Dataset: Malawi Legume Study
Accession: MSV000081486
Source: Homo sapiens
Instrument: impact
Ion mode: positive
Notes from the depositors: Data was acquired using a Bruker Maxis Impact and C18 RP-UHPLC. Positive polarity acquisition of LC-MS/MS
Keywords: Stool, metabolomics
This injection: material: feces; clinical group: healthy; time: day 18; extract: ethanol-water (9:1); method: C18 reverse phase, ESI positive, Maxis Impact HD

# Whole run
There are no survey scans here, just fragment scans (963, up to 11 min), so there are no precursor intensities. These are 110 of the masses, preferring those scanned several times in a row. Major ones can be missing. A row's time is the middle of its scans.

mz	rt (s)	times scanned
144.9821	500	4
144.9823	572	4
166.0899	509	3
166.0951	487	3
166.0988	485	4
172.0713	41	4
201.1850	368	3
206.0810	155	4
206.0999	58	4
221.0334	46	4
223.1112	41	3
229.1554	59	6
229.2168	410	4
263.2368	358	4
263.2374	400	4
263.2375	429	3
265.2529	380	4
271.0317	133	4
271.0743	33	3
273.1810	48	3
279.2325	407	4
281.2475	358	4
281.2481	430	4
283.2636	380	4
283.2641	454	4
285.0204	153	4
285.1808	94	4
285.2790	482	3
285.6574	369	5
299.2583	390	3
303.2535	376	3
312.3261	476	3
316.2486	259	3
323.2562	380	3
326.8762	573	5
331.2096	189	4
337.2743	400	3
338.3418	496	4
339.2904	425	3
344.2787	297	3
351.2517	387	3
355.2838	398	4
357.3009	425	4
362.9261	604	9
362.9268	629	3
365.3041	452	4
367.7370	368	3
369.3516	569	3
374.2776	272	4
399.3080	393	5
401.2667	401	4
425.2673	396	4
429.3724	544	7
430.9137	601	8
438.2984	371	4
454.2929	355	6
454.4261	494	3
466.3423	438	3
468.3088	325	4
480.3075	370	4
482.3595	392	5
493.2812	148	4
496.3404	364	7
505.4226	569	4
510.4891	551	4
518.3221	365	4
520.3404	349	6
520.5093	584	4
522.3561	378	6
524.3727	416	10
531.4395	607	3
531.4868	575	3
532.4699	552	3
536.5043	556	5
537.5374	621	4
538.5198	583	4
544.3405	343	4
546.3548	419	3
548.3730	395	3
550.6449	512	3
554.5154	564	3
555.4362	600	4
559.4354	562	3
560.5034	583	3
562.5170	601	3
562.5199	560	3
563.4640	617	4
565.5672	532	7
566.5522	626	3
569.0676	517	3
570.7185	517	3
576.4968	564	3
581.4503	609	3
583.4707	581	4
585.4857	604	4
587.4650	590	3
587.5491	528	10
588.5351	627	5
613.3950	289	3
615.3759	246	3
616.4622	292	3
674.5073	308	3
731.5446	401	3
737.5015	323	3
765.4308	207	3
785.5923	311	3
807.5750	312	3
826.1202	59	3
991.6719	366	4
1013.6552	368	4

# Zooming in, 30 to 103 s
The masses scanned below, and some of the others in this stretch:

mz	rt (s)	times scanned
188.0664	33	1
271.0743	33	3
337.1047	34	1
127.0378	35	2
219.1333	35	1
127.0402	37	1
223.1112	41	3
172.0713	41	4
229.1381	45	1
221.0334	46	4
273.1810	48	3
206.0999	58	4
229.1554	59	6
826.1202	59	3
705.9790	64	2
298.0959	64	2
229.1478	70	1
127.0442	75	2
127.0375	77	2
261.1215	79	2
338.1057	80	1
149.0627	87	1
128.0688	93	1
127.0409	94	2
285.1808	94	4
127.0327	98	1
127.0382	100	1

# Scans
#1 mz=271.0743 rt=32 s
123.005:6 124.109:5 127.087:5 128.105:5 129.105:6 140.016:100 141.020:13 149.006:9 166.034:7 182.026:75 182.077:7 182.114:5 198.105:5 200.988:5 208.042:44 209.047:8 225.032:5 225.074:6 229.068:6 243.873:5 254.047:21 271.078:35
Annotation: [M+H]+ of C11H14N2O4S, probably 3-(Cystein-S-yl)paracetamol, CC(=O)Nc1ccc(O)c(SCC(N)C(=O)O)c1. (p = 0.73). Class: Carboxylic acids and derivatives.
Chance of each structure for C11H14N2O4S [M+H]+:
3-(Cystein-S-yl)paracetamol, CC(=O)Nc1ccc(O)c(SCC(N)C(=O)O)c1, p=73%
something else, p=27%
Fragment ions:
127.087 = C6H11N2O+
140.016 = C6H6NOS+
182.026 = C8H8NO2S+ (*Sc1cc(NC(C)=O)ccc1O)
208.042 = C10H10NO2S+ loss of CH5NO2
225.032 = C9H9N2O3S+ loss of C2H6O
254.047 = C11H12NO4S+ loss of NH3

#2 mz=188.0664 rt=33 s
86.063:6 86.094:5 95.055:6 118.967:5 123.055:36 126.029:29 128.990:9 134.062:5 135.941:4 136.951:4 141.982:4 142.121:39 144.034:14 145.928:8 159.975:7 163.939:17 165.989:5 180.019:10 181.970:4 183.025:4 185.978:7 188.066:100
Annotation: Ion formula probably C6H10N3O4+.

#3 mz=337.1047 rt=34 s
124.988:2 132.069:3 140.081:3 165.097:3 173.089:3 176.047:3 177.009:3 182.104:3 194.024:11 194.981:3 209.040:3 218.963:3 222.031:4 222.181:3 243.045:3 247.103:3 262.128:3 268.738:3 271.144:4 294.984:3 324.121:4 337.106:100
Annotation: Ion formula probably C18H18NaO5+. This ion alone may not settle the call.

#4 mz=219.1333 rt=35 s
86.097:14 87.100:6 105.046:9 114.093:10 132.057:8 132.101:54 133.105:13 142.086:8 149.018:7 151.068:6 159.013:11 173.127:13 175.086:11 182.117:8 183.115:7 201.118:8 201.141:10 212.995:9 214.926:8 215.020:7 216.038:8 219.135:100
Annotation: [M+H]+ of C9H18N2O4; a weak lead is Serylleucine, CC(C)CC(NC(=O)C(N)CO)C(=O)O or something close to it.

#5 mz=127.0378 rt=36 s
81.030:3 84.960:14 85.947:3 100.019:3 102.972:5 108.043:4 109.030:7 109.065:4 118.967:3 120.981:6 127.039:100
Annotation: Reads as inorganic or metal-containing ion. A better scan would help confirm this. (p = 0.77)

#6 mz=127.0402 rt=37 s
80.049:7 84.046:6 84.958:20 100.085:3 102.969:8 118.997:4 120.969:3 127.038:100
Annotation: Reads as inorganic or metal-containing ion. (p = 0.80)

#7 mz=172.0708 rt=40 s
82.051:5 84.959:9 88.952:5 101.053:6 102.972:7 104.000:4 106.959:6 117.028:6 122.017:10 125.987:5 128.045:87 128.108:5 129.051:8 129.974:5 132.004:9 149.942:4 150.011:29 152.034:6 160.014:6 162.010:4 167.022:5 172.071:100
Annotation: Tentatively Metronidazole, Cc1ncc([N+](=O)[O-])n1CCO (C6H9N3O3, [M+H]+). (p = 0.64). Class: Azoles.
Chance of each structure for C6H9N3O3 [M+H]+:
Metronidazole, Cc1ncc([N+](=O)[O-])n1CCO, p=64%
2-(2-methyl-4-nitroimidazol-1-yl)ethanol, Cc1nc([N+](=O)[O-])cn1CCO, p=7%
something else, p=29%
Fragment ions:
117.028 = C3H5N2O3+ loss of C3H5N
128.045 = C4H6N3O2+ loss of C2H4O
172.071 = C6H10N3O3+ (precursor)

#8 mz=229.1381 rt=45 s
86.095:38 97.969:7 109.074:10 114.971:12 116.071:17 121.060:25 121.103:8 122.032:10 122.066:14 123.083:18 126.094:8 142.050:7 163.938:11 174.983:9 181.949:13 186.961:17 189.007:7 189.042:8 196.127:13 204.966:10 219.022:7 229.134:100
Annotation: Unassigned.

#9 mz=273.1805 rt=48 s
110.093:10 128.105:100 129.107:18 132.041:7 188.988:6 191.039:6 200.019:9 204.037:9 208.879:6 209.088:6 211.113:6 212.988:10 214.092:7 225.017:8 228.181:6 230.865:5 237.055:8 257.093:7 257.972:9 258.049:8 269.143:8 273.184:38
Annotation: Ion formula probably C13H25N2O4+. A better scan would help confirm this. Much of the strong signal is not assigned to this ion.

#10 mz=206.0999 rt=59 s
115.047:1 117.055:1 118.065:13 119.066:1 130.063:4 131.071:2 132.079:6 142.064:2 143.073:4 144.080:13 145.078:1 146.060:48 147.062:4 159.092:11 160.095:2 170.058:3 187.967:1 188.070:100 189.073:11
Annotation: By mass alone: 144.080 C10H10N+, 118.065 C8H8N+.

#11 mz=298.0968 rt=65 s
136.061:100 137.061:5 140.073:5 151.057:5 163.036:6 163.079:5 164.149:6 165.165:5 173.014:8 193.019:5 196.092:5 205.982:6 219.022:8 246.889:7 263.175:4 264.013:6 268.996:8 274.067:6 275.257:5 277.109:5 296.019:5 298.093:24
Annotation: Tentatively 5'-methylthioadenosine, CSCC1OC(n2cnc3c(N)ncnc32)C(O)C1O (C11H15N5O3S, [M+H]+). A better scan would help confirm this. (p = 0.61).
Chance of each structure for C11H15N5O3S [M+H]+:
5'-methylthioadenosine, CSCC1OC(n2cnc3c(N)ncnc32)C(O)C1O, p=61%
CSC1C(O)C(CO)OC1n1cnc2c(N)ncnc21, p=4%
CC1(n2cnc3c(N)ncnc32)OC(CO)C(O)C1S, p=4%
something else, p=31%
Fragment ions:
136.061 = C5H6N5+
219.022 = C10H7N2O2S+
298.093 = C11H16N5O3S+ (precursor)

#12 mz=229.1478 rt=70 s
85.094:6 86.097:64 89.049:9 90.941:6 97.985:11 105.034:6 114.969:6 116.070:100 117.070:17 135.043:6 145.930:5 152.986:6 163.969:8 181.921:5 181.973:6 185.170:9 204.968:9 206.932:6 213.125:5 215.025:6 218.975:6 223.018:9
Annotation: Unknown.

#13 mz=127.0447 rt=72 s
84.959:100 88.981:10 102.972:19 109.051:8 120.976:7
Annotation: Reads as inorganic or metal-containing ion. (p = 0.80)

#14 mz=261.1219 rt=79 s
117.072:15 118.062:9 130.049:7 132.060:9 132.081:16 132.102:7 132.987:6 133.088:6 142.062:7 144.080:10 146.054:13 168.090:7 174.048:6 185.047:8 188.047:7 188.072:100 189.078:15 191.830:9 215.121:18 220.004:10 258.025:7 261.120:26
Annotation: The ion is C14H17N2O3+. A better scan would help confirm this.

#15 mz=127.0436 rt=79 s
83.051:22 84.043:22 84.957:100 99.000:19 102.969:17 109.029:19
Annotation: Reads as inorganic or metal-containing ion. A better scan would help confirm this. (p = 0.73)

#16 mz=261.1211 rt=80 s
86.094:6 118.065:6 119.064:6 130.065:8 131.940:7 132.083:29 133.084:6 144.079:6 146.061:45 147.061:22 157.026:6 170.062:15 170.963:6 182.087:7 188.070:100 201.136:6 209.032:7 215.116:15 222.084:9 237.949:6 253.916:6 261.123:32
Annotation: Ion formula probably C12H18N2NaO3+. (p = 0.66).
Fragment ions:
118.065 = C8H8N+
130.065 = C9H8N+
144.079 = C8H11NNa+
157.026 = C8H6NaO2+
188.070 = C11H10NO2+
215.116 = C11H16N2NaO+ loss of CH2O2
261.123 = C12H18N2NaO3+ (precursor)

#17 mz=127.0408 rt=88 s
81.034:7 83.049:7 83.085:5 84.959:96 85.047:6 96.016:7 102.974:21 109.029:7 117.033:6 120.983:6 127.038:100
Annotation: Reads as inorganic or metal-containing ion. (p = 0.80)

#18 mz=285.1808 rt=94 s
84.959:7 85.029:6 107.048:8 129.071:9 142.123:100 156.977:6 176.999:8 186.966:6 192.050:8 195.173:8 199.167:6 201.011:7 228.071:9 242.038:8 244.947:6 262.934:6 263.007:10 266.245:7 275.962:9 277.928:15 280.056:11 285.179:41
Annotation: C14H25N2O4+; most likely C14H24N2O4 as [M+H]+. No structure assigned. A better scan would help confirm this. (p = 0.82).
Fragment ions:
85.029 = C4H5O2+
107.048 = C7H7O+
142.123 = C8H16NO+
195.173 = C13H23O+ loss of CH2N2O3
285.179 = C14H25N2O4+ (precursor)

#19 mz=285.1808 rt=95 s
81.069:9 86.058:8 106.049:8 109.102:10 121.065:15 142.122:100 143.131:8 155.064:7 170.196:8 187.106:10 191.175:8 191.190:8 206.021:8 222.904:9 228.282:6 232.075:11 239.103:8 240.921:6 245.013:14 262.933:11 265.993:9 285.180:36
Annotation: Ion formula probably C14H25N2O4+. (p = 0.53).
Fragment ions:
81.069 = C6H9+
106.049 = C3H8NO3+
109.102 = C8H13+
121.065 = C8H9O+
142.122 = C8H16NO+
285.180 = C14H25N2O4+ (precursor)

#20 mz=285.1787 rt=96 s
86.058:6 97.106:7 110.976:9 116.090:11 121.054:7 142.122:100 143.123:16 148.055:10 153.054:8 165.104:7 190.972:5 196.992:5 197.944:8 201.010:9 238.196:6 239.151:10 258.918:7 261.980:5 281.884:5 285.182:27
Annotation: C14H25N2O4+; most likely C14H24N2O4 as [M+H]+. No structure assigned. A better scan would help confirm this. (p = 0.78).
Fragment ions:
142.122 = C8H16NO+
153.054 = C8H9O3+
285.182 = C14H25N2O4+ (precursor)

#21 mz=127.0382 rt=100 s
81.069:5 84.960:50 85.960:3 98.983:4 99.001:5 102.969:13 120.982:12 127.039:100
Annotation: Ion formula probably C6H7O3+. A better scan would help confirm this.

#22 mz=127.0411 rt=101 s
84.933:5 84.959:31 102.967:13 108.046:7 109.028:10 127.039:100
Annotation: Reads as inorganic or metal-containing ion. A better scan would help confirm this. (p = 0.70)

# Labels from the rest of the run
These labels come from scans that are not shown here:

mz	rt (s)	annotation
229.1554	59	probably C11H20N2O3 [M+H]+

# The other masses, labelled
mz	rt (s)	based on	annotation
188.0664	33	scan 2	tentatively C6H10N3O4+
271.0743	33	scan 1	likely 3-(Cystein-S-yl)paracetamol, C11H14N2O4S [M+H]+
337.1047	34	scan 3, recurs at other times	tentatively C18H18NaO5+ (perhaps background, or a peak's tail)
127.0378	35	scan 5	probably an inorganic or metal-containing ion
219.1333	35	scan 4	tentatively Serylleucine or an isomer, C9H18N2O4 [M+H]+
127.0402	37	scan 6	probably an inorganic or metal-containing ion
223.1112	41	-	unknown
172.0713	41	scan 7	tentatively Metronidazole, C6H9N3O3 [M+H]+
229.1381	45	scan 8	unknown
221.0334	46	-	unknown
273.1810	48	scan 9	tentatively C13H25N2O4+ (the spectrum may be mixed)
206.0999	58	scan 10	unknown
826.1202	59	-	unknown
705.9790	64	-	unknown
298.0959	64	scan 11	tentatively 5'-methylthioadenosine, C11H15N5O3S [M+H]+
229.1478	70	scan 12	unknown
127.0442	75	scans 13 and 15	probably an inorganic or metal-containing ion
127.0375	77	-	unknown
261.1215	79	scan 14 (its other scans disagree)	probably C14H17N2O3+
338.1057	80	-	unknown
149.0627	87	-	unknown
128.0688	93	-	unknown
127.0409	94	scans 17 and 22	probably an inorganic or metal-containing ion
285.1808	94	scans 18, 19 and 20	probably C14H24N2O4 [M+H]+
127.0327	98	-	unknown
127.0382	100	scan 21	tentatively C6H7O3+